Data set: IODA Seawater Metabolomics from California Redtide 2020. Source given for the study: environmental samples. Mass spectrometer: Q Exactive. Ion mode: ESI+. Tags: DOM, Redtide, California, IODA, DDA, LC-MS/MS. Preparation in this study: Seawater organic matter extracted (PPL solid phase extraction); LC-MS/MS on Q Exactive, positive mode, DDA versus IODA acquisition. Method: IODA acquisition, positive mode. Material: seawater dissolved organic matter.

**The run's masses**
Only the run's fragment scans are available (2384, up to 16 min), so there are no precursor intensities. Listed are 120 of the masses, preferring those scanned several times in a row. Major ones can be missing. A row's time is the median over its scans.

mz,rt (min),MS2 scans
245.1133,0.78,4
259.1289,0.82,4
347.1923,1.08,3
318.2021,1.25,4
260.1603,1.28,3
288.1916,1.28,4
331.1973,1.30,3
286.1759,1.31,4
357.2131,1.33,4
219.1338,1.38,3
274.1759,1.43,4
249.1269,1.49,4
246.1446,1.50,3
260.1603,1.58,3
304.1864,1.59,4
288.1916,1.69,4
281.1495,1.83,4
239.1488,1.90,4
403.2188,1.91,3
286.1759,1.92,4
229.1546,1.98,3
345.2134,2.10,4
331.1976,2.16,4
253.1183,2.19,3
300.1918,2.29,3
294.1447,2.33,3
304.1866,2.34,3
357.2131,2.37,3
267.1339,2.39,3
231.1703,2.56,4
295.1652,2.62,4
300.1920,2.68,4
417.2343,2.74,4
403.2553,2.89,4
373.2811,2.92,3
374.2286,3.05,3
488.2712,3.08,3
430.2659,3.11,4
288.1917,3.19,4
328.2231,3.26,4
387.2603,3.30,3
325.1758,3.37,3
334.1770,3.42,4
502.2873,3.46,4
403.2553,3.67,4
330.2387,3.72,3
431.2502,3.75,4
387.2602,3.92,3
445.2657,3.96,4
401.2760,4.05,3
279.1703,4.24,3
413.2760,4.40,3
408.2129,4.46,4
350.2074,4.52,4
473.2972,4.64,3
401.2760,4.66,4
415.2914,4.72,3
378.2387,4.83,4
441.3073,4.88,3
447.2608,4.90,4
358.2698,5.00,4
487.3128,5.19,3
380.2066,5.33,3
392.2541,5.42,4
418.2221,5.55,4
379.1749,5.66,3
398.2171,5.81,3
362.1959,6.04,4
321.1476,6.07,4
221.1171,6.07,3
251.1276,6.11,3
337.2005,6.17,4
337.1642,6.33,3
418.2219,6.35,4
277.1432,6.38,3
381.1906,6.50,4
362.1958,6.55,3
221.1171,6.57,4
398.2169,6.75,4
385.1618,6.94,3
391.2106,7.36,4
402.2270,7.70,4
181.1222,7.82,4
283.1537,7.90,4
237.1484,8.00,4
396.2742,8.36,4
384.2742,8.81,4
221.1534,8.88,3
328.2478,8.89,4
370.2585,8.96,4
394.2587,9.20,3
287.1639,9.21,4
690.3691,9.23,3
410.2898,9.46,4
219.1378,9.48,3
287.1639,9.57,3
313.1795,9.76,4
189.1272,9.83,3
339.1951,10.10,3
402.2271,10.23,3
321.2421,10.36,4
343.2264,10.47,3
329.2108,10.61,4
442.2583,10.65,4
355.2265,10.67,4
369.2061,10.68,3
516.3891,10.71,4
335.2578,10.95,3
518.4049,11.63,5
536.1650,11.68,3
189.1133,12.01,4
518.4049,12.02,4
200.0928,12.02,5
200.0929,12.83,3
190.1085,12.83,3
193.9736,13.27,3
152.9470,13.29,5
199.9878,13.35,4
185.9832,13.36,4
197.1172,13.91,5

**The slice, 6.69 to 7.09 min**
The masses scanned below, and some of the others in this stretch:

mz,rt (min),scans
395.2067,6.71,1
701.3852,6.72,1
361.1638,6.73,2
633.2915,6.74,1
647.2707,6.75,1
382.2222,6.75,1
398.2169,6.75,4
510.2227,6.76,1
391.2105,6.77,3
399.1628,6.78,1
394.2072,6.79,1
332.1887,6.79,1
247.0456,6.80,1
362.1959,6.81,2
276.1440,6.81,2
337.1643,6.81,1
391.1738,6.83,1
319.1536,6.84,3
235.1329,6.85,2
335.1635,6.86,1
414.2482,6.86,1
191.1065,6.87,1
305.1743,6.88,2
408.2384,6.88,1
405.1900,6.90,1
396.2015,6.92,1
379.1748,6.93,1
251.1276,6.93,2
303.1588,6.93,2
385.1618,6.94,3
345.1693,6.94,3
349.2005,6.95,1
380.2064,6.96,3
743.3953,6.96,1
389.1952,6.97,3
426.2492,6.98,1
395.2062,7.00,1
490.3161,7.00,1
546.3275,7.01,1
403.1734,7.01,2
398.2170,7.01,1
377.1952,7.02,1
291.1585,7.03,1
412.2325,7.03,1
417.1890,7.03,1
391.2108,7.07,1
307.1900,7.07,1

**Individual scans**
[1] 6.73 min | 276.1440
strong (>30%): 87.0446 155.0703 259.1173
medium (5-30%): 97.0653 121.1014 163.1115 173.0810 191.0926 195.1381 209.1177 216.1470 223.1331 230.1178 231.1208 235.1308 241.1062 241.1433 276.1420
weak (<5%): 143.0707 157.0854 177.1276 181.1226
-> Ion formula C12H22NO6+; adduct and structure open. Estimated probability 1.00.
Assigned peaks:
  276.1420 = C12H22NO6+ precursor
  259.1173 = C12H19O6+ (NH3 lost)
  191.0926 = C8H15O5+ (C4H7NO lost)
  181.1226 = C11H17O2+ (CH5NO4 lost)
  173.0810 = C8H13O4+
  163.1115 = C11H15O+
  157.0854 = C8H13O3+
  155.0703 = C8H11O3+
  143.0707 = C7H11O3+
  97.0653 = C6H9O+
  87.0446 = C4H7O2+

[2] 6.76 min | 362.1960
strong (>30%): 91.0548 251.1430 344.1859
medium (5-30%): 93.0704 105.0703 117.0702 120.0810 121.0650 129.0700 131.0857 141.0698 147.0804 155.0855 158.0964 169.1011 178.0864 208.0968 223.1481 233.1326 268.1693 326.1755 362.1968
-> Ion formula C20H28NO5+; adduct and structure open. Estimated probability 1.00.
Assigned peaks:
  362.1968 = C20H28NO5+ precursor
  344.1859 = C20H26NO4+ (H2O lost)
  326.1755 = C20H24NO3+ (2 H2O lost)
  268.1693 = C18H22NO+ (C2H6O4 lost)
  251.1430 = C18H19O+
  233.1326 = C18H17+
  223.1481 = C17H19+
  208.0968 = C11H14NO3+
  178.0864 = C10H12NO2+
  169.1011 = C13H13+
  158.0964 = C11H12N+
  155.0855 = C12H11+
  141.0698 = C11H9+
  131.0857 = C10H11+
  129.0700 = C10H9+
  121.0650 = C8H9O+
  120.0810 = C8H10N+
  117.0702 = C9H9+
  105.0703 = C8H9+
  93.0704 = C7H9+
  91.0548 = C7H7+

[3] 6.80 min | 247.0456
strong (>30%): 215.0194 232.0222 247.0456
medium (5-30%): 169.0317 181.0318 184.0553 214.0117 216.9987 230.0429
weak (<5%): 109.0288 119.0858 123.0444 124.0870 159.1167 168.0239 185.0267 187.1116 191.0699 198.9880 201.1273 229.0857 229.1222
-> Likely formula C10H14O3S2 ([M+H]+, ion C10H15O3S2+). Estimated probability 0.95.
Chance of each structure for C10H14O3S2 [M+H]+:
  COc1cc([S+](C)[O-])c(OC)cc1SC (in silico) 16%
  not listed 84%
Assigned peaks:
  247.0456 = C10H15O3S2+ precursor
  232.0222 = C9H12O3S2+•
  230.0429 = C10H14O2S2+•
  216.9987 = C8H9O3S2+ (C2H6 lost)
  215.0194 = C9H11O2S2+ (CH4O lost)
  214.0117 = C9H10O2S2+•
  198.9880 = C8H7O2S2+
  185.0267 = C8H9O3S+ (C2H6S lost)
  184.0553 = C9H12O2S+•
  181.0318 = C9H9O2S+
  169.0317 = C8H9O2S+ (C2H6OS lost)
  123.0444 = C7H7O2+
  109.0288 = C6H5O2+

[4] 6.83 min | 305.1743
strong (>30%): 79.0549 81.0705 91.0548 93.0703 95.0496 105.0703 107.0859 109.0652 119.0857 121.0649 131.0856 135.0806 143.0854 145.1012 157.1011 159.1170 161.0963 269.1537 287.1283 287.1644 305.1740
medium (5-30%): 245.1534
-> Ion formula C18H25O4+; adduct and structure open. Estimated probability 0.99.
Assigned peaks:
  305.1740 = C18H25O4+ precursor
  287.1644 = C18H23O3+ (H2O lost)
  269.1537 = C18H21O2+ (2 H2O lost)
  245.1534 = C16H21O2+ (C2H4O2 lost)
  161.0963 = C11H13O+
  159.1170 = C12H15+
  157.1011 = C12H13+
  143.0854 = C11H11+
  135.0806 = C9H11O+
  131.0856 = C10H11+
  121.0649 = C8H9O+
  119.0857 = C9H11+
  109.0652 = C7H9O+
  107.0859 = C8H11+
  105.0703 = C8H9+
  95.0496 = C6H7O+
  93.0703 = C7H9+
  91.0548 = C7H7+
  81.0705 = C6H9+
  79.0549 = C6H7+

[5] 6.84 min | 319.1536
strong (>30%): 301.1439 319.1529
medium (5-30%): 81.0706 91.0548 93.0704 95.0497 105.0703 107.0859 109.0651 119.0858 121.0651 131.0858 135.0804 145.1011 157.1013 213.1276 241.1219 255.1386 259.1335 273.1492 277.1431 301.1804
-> Ion formula C18H23O5+; adduct and structure open. Estimated probability 1.00.
Assigned peaks:
  319.1529 = C18H23O5+ precursor
  301.1439 = C18H21O4+ (H2O lost)
  277.1431 = C16H21O4+ (C2H2O lost)
  273.1492 = C17H21O3+ (CH2O2 lost)
  259.1335 = C16H19O3+ (C2H4O2 lost)
  255.1386 = C17H19O2+ (CH2O2 + H2O lost)
  241.1219 = C16H17O2+ (C2H6O3 lost)
  213.1276 = C15H17O+
  157.1013 = C12H13+
  135.0804 = C9H11O+
  131.0858 = C10H11+
  121.0651 = C8H9O+
  119.0858 = C9H11+
  109.0651 = C7H9O+
  107.0859 = C8H11+
  105.0703 = C8H9+
  95.0497 = C6H7O+
  93.0704 = C7H9+
  91.0548 = C7H7+
  81.0706 = C6H9+

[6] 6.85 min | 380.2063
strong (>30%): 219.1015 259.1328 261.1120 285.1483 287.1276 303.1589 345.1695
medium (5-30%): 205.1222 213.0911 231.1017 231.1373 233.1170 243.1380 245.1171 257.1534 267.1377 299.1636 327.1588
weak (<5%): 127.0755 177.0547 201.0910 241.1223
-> Likely formula C20H26O6 ([M+NH4]+, ion C20H30NO6+). Estimated probability 0.99.
Assigned peaks:
  345.1695 = C20H25O5+ (H2O + NH3 lost)
  327.1588 = C20H23O4+ (2 H2O + NH3 lost)
  303.1589 = C18H23O4+ (C2H7NO2 lost)
  299.1636 = C19H23O3+
  287.1276 = C17H19O4+
  285.1483 = C18H21O3+
  267.1377 = C18H19O2+
  261.1120 = C15H17O4+
  259.1328 = C16H19O3+
  257.1534 = C17H21O2+
  245.1171 = C15H17O3+
  243.1380 = C16H19O2+
  233.1170 = C14H17O3+
  231.1017 = C14H15O3+
  219.1015 = C13H15O3+
  205.1222 = C13H17O2+
  201.0910 = C13H13O2+
  177.0547 = C10H9O3+
  127.0755 = C7H11O2+

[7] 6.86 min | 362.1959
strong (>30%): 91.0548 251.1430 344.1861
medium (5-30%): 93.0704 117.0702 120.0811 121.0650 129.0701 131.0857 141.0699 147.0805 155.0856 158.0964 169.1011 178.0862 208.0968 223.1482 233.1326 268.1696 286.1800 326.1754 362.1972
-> Ion formula C20H28NO5+; adduct and structure open. Estimated probability 1.00.
Assigned peaks:
  362.1972 = C20H28NO5+ precursor
  344.1861 = C20H26NO4+ (H2O lost)
  326.1754 = C20H24NO3+ (2 H2O lost)
  286.1800 = C18H24NO2+ (C2H4O3 lost)
  268.1696 = C18H22NO+ (C2H6O4 lost)
  251.1430 = C18H19O+
  233.1326 = C18H17+
  223.1482 = C17H19+
  208.0968 = C11H14NO3+
  178.0862 = C10H12NO2+
  169.1011 = C13H13+
  158.0964 = C11H12N+
  155.0856 = C12H11+
  141.0699 = C11H9+
  131.0857 = C10H11+
  129.0701 = C10H9+
  121.0650 = C8H9O+
  120.0811 = C8H10N+
  117.0702 = C9H9+
  93.0704 = C7H9+
  91.0548 = C7H7+

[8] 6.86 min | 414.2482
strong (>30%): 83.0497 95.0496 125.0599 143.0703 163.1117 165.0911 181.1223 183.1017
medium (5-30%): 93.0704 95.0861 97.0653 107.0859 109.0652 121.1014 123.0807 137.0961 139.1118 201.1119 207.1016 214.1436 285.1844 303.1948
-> Ion formula C21H36NO7+; adduct and structure open. Estimated probability 1.00.
Assigned peaks:
  285.1844 = C19H25O2+
  214.1436 = C11H20NO3+
  207.1016 = C12H15O3+
  201.1119 = C10H17O4+
  183.1017 = C10H15O3+
  181.1223 = C11H17O2+
  165.0911 = C10H13O2+
  163.1117 = C11H15O+
  143.0703 = C7H11O3+
  139.1118 = C9H15O+
  137.0961 = C9H13O+
  125.0599 = C7H9O2+
  123.0807 = C8H11O+
  109.0652 = C7H9O+
  107.0859 = C8H11+
  97.0653 = C6H9O+
  95.0861 = C7H11+
  95.0496 = C6H7O+
  93.0704 = C7H9+
  83.0497 = C5H7O+

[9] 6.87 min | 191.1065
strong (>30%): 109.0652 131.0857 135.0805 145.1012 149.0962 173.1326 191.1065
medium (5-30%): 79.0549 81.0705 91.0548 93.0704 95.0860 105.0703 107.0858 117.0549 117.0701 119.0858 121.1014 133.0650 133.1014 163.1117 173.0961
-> Ion formula C12H15O2+; adduct and structure open. Estimated probability 1.00.
Assigned peaks:
  191.1065 = C12H15O2+ precursor
  173.0961 = C12H13O+ (H2O lost)
  163.1117 = C11H15O+ (CO lost)
  149.0962 = C10H13O+ (C2H2O lost)
  135.0805 = C9H11O+ (C3H4O lost)
  133.0650 = C9H9O+ (C3H6O lost)
  131.0857 = C10H11+ (C2H4O2 lost)
  119.0858 = C9H11+ (C3H4O2 lost)
  117.0701 = C9H9+ (C3H6O2 lost)
  109.0652 = C7H9O+ (C5H6O lost)
  107.0858 = C8H11+ (C4H4O2 lost)
  105.0703 = C8H9+ (C4H6O2 lost)
  95.0860 = C7H11+ (C5H4O2 lost)
  93.0704 = C7H9+ (C5H6O2 lost)
  91.0548 = C7H7+
  81.0705 = C6H9+
  79.0549 = C6H7+

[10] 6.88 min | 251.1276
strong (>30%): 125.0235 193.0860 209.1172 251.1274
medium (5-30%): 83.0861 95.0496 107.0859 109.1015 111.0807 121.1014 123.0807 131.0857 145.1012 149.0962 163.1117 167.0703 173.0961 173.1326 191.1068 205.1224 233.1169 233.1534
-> Ion formula C14H19O4+; adduct and structure open. Estimated probability 1.00.
Assigned peaks:
  251.1274 = C14H19O4+ precursor
  233.1169 = C14H17O3+ (H2O lost)
  209.1172 = C12H17O3+ (C2H2O lost)
  205.1224 = C13H17O2+ (CH2O2 lost)
  193.0860 = C11H13O3+ (C3H6O lost)
  191.1068 = C12H15O2+ (C2H4O2 lost)
  173.1326 = C13H17+ (CH2O4 lost)
  173.0961 = C12H13O+ (C2H6O3 lost)
  167.0703 = C9H11O3+ (C5H8O lost)
  163.1117 = C11H15O+ (C3H4O3 lost)
  149.0962 = C10H13O+
  131.0857 = C10H11+
  125.0235 = C6H5O3+
  123.0807 = C8H11O+
  111.0807 = C7H11O+
  109.1015 = C8H13+
  107.0859 = C8H11+
  95.0496 = C6H7O+
  83.0861 = C6H11+

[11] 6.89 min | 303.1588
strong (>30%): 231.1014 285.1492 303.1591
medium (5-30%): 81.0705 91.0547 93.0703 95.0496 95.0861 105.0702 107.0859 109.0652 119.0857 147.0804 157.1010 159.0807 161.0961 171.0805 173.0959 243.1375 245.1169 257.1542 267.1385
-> Ion formula C18H23O4+; adduct and structure open. Estimated probability 0.99.
Assigned peaks:
  303.1591 = C18H23O4+ precursor
  285.1492 = C18H21O3+ (H2O lost)
  267.1385 = C18H19O2+ (2 H2O lost)
  257.1542 = C17H21O2+ (CH2O2 lost)
  245.1169 = C15H17O3+ (C3H6O lost)
  243.1375 = C16H19O2+ (C2H4O2 lost)
  231.1014 = C14H15O3+ (C4H8O lost)
  173.0959 = C12H13O+
  171.0805 = C12H11O+
  161.0961 = C11H13O+
  159.0807 = C11H11O+
  157.1010 = C12H13+
  119.0857 = C9H11+
  109.0652 = C7H9O+
  107.0859 = C8H11+
  105.0702 = C8H9+
  95.0861 = C7H11+
  95.0496 = C6H7O+
  93.0703 = C7H9+
  91.0547 = C7H7+
  81.0705 = C6H9+

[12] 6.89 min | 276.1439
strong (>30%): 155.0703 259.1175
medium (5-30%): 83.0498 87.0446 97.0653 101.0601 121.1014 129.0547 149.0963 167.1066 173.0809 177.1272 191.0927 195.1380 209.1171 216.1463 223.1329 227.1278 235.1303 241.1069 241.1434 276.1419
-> Ion formula C12H22NO6+; adduct and structure open. Estimated probability 0.98.
Assigned peaks:
  276.1419 = C12H22NO6+ precursor
  259.1175 = C12H19O6+ (NH3 lost)
  241.1069 = C12H17O5+ (H2O + NH3 lost)
  173.0809 = C8H13O4+
  167.1066 = C10H15O2+
  155.0703 = C8H11O3+
  149.0963 = C10H13O+
  129.0547 = C6H9O3+
  101.0601 = C5H9O2+
  97.0653 = C6H9O+
  87.0446 = C4H7O2+
  83.0498 = C5H7O+

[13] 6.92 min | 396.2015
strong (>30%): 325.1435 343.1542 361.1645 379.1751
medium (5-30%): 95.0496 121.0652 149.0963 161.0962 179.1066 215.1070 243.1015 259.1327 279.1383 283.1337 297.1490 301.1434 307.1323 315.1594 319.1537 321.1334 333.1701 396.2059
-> Likely formula C20H26O7 ([M+NH4]+, ion C20H30NO7+). Estimated probability 0.99.
Assigned peaks:
  396.2059 = C20H30NO7+ precursor
  379.1751 = C20H27O7+ (NH3 lost)
  361.1645 = C20H25O6+ (H2O + NH3 lost)
  343.1542 = C20H23O5+ (2 H2O + NH3 lost)
  333.1701 = C19H25O5+ (CH5NO2 lost)
  325.1435 = C20H21O4+
  321.1334 = C17H21O6+ (C3H9NO lost)
  319.1537 = C18H23O5+ (C2H7NO2 lost)
  315.1594 = C19H23O4+
  307.1323 = C20H19O3+
  301.1434 = C18H21O4+
  297.1490 = C19H21O3+
  283.1337 = C18H19O3+
  279.1383 = C19H19O2+
  259.1327 = C16H19O3+
  215.1070 = C14H15O2+
  179.1066 = C11H15O2+
  161.0962 = C11H13O+
  149.0963 = C10H13O+
  121.0652 = C8H9O+
  95.0496 = C6H7O+

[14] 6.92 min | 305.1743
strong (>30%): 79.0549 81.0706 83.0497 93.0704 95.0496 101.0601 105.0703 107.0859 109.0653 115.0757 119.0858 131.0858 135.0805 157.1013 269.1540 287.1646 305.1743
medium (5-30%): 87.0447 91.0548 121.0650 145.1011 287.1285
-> Ion formula C18H25O4+; adduct and structure open. Estimated probability 0.99.
Assigned peaks:
  305.1743 = C18H25O4+ precursor
  287.1646 = C18H23O3+ (H2O lost)
  269.1540 = C18H21O2+ (2 H2O lost)
  157.1013 = C12H13+
  135.0805 = C9H11O+
  131.0858 = C10H11+
  121.0650 = C8H9O+
  119.0858 = C9H11+
  115.0757 = C6H11O2+
  109.0653 = C7H9O+
  107.0859 = C8H11+
  105.0703 = C8H9+
  101.0601 = C5H9O2+
  95.0496 = C6H7O+
  93.0704 = C7H9+
  91.0548 = C7H7+
  87.0447 = C4H7O2+
  83.0497 = C5H7O+
  81.0706 = C6H9+
  79.0549 = C6H7+

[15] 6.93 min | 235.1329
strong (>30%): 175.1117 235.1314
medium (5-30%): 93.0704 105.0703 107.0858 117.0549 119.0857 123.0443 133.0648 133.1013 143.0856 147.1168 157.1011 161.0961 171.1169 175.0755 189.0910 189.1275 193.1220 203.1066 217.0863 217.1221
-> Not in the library, but it fragments like Damsin (C=C1C(=O)OC2C1CCC(C)C1CCC(=O)C12C) offset by -14.0157 = -CH2. 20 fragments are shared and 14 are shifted. Ion C14H19O3+, neutral C14H18O3. The link is tentative.
Assigned peaks:
  235.1314 = C14H19O3+ precursor
  217.1221 = C14H17O2+ (H2O lost)
  189.1275 = C13H17O+ (CH2O2 lost)
  189.0910 = C12H13O2+ (C2H6O lost)
  175.1117 = C12H15O+ (C2H4O2 lost)
  175.0755 = C11H11O2+ (C3H8O lost)
  171.1169 = C13H15+ (CH2O2 + H2O lost)
  161.0961 = C11H13O+ (C3H6O2 lost)
  157.1011 = C12H13+ (C2H6O3 lost)
  147.1168 = C11H15+ (C3H4O3 lost)
  143.0856 = C11H11+ (C3H8O3 lost)
  133.0648 = C9H9O+
  119.0857 = C9H11+
  107.0858 = C8H11+
  105.0703 = C8H9+
  93.0704 = C7H9+

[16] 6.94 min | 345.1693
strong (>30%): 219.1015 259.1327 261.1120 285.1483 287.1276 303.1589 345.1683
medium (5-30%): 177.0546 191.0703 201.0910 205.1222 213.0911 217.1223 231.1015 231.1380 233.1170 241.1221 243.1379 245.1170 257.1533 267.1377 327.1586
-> Ion formula C20H25O5+; adduct and structure open. Estimated probability 1.00.
Assigned peaks:
  345.1683 = C20H25O5+ precursor
  327.1586 = C20H23O4+ (H2O lost)
  303.1589 = C18H23O4+ (C2H2O lost)
  287.1276 = C17H19O4+ (C3H6O lost)
  285.1483 = C18H21O3+ (C2H4O2 lost)
  267.1377 = C18H19O2+ (C2H6O3 lost)
  261.1120 = C15H17O4+ (C5H8O lost)
  259.1327 = C16H19O3+ (C4H6O2 lost)
  257.1533 = C17H21O2+ (C3H4O3 lost)
  245.1170 = C15H17O3+
  243.1379 = C16H19O2+
  241.1221 = C16H17O2+
  233.1170 = C14H17O3+
  231.1380 = C15H19O2+
  231.1015 = C14H15O3+
  219.1015 = C13H15O3+
  217.1223 = C14H17O2+
  213.0911 = C14H13O2+
  205.1222 = C13H17O2+
  201.0910 = C13H13O2+
  191.0703 = C11H11O3+
  177.0546 = C10H9O3+

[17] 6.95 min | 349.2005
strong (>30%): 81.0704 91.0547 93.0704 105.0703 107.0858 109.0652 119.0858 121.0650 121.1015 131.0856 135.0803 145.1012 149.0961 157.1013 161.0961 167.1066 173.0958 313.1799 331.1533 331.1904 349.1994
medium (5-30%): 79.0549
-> Ion formula C20H29O5+; adduct and structure open. Estimated probability 1.00.
Assigned peaks:
  349.1994 = C20H29O5+ precursor
  331.1904 = C20H27O4+ (H2O lost)
  313.1799 = C20H25O3+ (2 H2O lost)
  173.0958 = C12H13O+
  167.1066 = C10H15O2+
  161.0961 = C11H13O+
  157.1013 = C12H13+
  149.0961 = C10H13O+
  135.0803 = C9H11O+
  131.0856 = C10H11+
  121.0650 = C8H9O+
  119.0858 = C9H11+
  109.0652 = C7H9O+
  107.0858 = C8H11+
  105.0703 = C8H9+
  93.0704 = C7H9+
  91.0547 = C7H7+
  81.0704 = C6H9+
  79.0549 = C6H7+

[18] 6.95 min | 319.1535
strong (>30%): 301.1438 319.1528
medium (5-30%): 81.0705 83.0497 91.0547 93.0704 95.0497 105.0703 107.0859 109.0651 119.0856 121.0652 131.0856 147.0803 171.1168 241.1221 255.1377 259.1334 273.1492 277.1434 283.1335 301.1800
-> Ion formula C18H23O5+; adduct and structure open. Estimated probability 0.99.
Assigned peaks:
  319.1528 = C18H23O5+ precursor
  301.1438 = C18H21O4+ (H2O lost)
  283.1335 = C18H19O3+ (2 H2O lost)
  277.1434 = C16H21O4+ (C2H2O lost)
  273.1492 = C17H21O3+ (CH2O2 lost)
  259.1334 = C16H19O3+ (C2H4O2 lost)
  255.1377 = C17H19O2+ (CH2O2 + H2O lost)
  241.1221 = C16H17O2+ (C2H6O3 lost)
  171.1168 = C13H15+
  131.0856 = C10H11+
  121.0652 = C8H9O+
  119.0856 = C9H11+
  109.0651 = C7H9O+
  107.0859 = C8H11+
  105.0703 = C8H9+
  95.0497 = C6H7O+
  93.0704 = C7H9+
  91.0547 = C7H7+
  83.0497 = C5H7O+
  81.0705 = C6H9+

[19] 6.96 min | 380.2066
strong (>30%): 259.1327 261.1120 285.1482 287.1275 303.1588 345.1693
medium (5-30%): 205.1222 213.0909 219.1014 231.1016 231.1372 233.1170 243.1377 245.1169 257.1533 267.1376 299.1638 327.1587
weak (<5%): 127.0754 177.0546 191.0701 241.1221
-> Likely formula C20H26O6 ([M+NH4]+, ion C20H30NO6+). Estimated probability 0.99.
Assigned peaks:
  345.1693 = C20H25O5+ (H2O + NH3 lost)
  327.1587 = C20H23O4+ (2 H2O + NH3 lost)
  303.1588 = C18H23O4+ (C2H7NO2 lost)
  299.1638 = C19H23O3+
  287.1275 = C17H19O4+
  285.1482 = C18H21O3+
  267.1376 = C18H19O2+
  261.1120 = C15H17O4+
  259.1327 = C16H19O3+
  257.1533 = C17H21O2+
  245.1169 = C15H17O3+
  243.1377 = C16H19O2+
  233.1170 = C14H17O3+
  231.1016 = C14H15O3+
  219.1014 = C13H15O3+
  205.1222 = C13H17O2+
  191.0701 = C11H11O3+
  127.0754 = C7H11O2+

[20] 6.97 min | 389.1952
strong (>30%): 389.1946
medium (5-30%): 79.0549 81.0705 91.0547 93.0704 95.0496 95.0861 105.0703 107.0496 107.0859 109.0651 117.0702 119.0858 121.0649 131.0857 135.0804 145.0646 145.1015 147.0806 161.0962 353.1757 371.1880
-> Ion formula C22H29O6+; adduct and structure open. Estimated probability 0.98.
Assigned peaks:
  389.1946 = C22H29O6+ precursor
  353.1757 = C22H25O4+ (2 H2O lost)
  161.0962 = C11H13O+
  145.0646 = C10H9O+
  135.0804 = C9H11O+
  131.0857 = C10H11+
  121.0649 = C8H9O+
  119.0858 = C9H11+
  117.0702 = C9H9+
  109.0651 = C7H9O+
  107.0859 = C8H11+
  107.0496 = C7H7O+
  105.0703 = C8H9+
  95.0861 = C7H11+
  95.0496 = C6H7O+
  93.0704 = C7H9+
  91.0547 = C7H7+
  81.0705 = C6H9+
  79.0549 = C6H7+

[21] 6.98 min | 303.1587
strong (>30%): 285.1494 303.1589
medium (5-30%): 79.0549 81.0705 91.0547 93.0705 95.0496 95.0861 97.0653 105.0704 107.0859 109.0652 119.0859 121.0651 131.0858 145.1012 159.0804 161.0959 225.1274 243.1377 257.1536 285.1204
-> Ion formula C18H23O4+; adduct and structure open. Estimated probability 0.99.
Assigned peaks:
  303.1589 = C18H23O4+ precursor
  285.1494 = C18H21O3+ (H2O lost)
  257.1536 = C17H21O2+ (CH2O2 lost)
  243.1377 = C16H19O2+ (C2H4O2 lost)
  225.1274 = C16H17O+ (C2H6O3 lost)
  161.0959 = C11H13O+
  159.0804 = C11H11O+
  131.0858 = C10H11+
  121.0651 = C8H9O+
  119.0859 = C9H11+
  109.0652 = C7H9O+
  107.0859 = C8H11+
  105.0704 = C8H9+
  97.0653 = C6H9O+
  95.0861 = C7H11+
  95.0496 = C6H7O+
  93.0705 = C7H9+
  91.0547 = C7H7+
  81.0705 = C6H9+
  79.0549 = C6H7+

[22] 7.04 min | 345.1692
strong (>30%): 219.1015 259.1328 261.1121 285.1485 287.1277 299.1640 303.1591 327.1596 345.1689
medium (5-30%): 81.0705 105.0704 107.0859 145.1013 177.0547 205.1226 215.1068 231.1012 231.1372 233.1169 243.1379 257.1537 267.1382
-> Ion formula C20H25O5+; adduct and structure open. Estimated probability 1.00.
Assigned peaks:
  345.1689 = C20H25O5+ precursor
  327.1596 = C20H23O4+ (H2O lost)
  303.1591 = C18H23O4+ (C2H2O lost)
  299.1640 = C19H23O3+ (CH2O2 lost)
  287.1277 = C17H19O4+ (C3H6O lost)
  285.1485 = C18H21O3+ (C2H4O2 lost)
  267.1382 = C18H19O2+ (C2H6O3 lost)
  261.1121 = C15H17O4+ (C5H8O lost)
  259.1328 = C16H19O3+ (C4H6O2 lost)
  257.1537 = C17H21O2+ (C3H4O3 lost)
  243.1379 = C16H19O2+
  233.1169 = C14H17O3+
  231.1012 = C14H15O3+
  219.1015 = C13H15O3+
  215.1068 = C14H15O2+
  205.1226 = C13H17O2+
  177.0547 = C10H9O3+
  107.0859 = C8H11+
  105.0704 = C8H9+
  81.0705 = C6H9+

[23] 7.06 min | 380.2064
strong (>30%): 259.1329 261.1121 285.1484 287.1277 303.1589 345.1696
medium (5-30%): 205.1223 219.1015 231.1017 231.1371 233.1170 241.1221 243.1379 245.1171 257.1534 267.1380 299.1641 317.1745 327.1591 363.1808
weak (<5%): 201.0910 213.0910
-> Likely formula C20H26O6 ([M+NH4]+, ion C20H30NO6+). Estimated probability 0.99.
Assigned peaks:
  363.1808 = C20H27O6+ (NH3 lost)
  345.1696 = C20H25O5+ (H2O + NH3 lost)
  327.1591 = C20H23O4+ (2 H2O + NH3 lost)
  317.1745 = C19H25O4+ (CH5NO2 lost)
  303.1589 = C18H23O4+ (C2H7NO2 lost)
  299.1641 = C19H23O3+
  287.1277 = C17H19O4+
  285.1484 = C18H21O3+
  267.1380 = C18H19O2+
  261.1121 = C15H17O4+
  259.1329 = C16H19O3+
  257.1534 = C17H21O2+
  245.1171 = C15H17O3+
  243.1379 = C16H19O2+
  233.1170 = C14H17O3+
  231.1017 = C14H15O3+
  219.1015 = C13H15O3+
  205.1223 = C13H17O2+
  201.0910 = C13H13O2+

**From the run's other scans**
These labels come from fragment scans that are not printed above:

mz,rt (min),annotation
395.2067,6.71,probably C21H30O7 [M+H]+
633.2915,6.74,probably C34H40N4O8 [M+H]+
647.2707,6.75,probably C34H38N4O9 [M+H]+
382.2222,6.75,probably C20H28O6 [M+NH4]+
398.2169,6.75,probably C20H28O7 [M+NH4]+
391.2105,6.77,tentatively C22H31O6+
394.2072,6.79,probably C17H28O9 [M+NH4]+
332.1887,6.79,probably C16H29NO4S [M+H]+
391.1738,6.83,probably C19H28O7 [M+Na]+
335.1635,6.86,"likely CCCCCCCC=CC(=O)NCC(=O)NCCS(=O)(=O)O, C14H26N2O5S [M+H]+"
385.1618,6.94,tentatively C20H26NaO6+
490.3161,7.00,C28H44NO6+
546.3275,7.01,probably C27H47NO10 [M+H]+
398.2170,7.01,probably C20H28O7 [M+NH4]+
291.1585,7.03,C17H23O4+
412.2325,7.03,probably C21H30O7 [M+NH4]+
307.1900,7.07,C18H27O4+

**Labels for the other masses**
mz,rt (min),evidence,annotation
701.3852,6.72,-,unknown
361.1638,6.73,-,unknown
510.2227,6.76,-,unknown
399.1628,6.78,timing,probably [M+Na]+ of the molecule that gives 394.2072 (C17H28O9)
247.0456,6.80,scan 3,probably C10H14O3S2 [M+H]+
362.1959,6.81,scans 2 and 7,C20H28NO5+
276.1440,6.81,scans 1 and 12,C12H22NO6+
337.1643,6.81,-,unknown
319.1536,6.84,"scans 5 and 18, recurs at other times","C18H23O5+ (perhaps background, or a peak's tail)"
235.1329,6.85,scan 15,C14H19O3+
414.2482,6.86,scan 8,C21H36NO7+
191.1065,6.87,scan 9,C12H15O2+
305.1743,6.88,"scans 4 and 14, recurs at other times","C18H25O4+ (perhaps background, or a peak's tail)"
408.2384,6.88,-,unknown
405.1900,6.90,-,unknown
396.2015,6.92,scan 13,probably C20H26O7 [M+NH4]+
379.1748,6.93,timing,probably [M+H]+ of the molecule that gives 396.2015 (C20H26O7)
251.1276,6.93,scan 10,C14H19O4+
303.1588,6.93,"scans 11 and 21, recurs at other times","C18H23O4+ (perhaps background, or a peak's tail)"
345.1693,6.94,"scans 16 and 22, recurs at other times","C20H25O5+ (perhaps background, or a peak's tail)"
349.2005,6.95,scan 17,C20H29O5+
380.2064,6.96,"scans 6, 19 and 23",probably C20H26O6 [M+NH4]+
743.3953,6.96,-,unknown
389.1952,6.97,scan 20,C22H29O6+
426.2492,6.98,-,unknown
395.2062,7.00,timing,probably [M+H]+ of the molecule that gives 412.2325 (C21H30O7)
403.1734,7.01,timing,probably [M+Na]+ of the molecule that gives 398.2170 (C20H28O7)
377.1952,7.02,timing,probably [M+H-H2O]+ of the molecule that gives 412.2325 (C21H30O7)
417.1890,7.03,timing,probably [M+Na]+ of the molecule that gives 412.2325 (C21H30O7)
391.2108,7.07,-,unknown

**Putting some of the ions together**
- At 6.79 min, 2 masses probably come from one molecule, C17H28O9: 394.2072 [M+NH4]+ and 399.1628 [M+Na]+.
- At 6.92 min, 2 masses probably come from one molecule, C20H26O7: 396.2015 [M+NH4]+ and 379.1748 [M+H]+.
- At 7.01 min, 2 masses probably come from one molecule, C20H28O7: 398.2170 [M+NH4]+ and 403.1734 [M+Na]+.
- At 7.03 min, 4 masses probably come from one molecule, C21H30O7: 412.2325 [M+NH4]+, 395.2062 [M+H]+, 417.1890 [M+Na]+ and 377.1952 [M+H-H2O]+.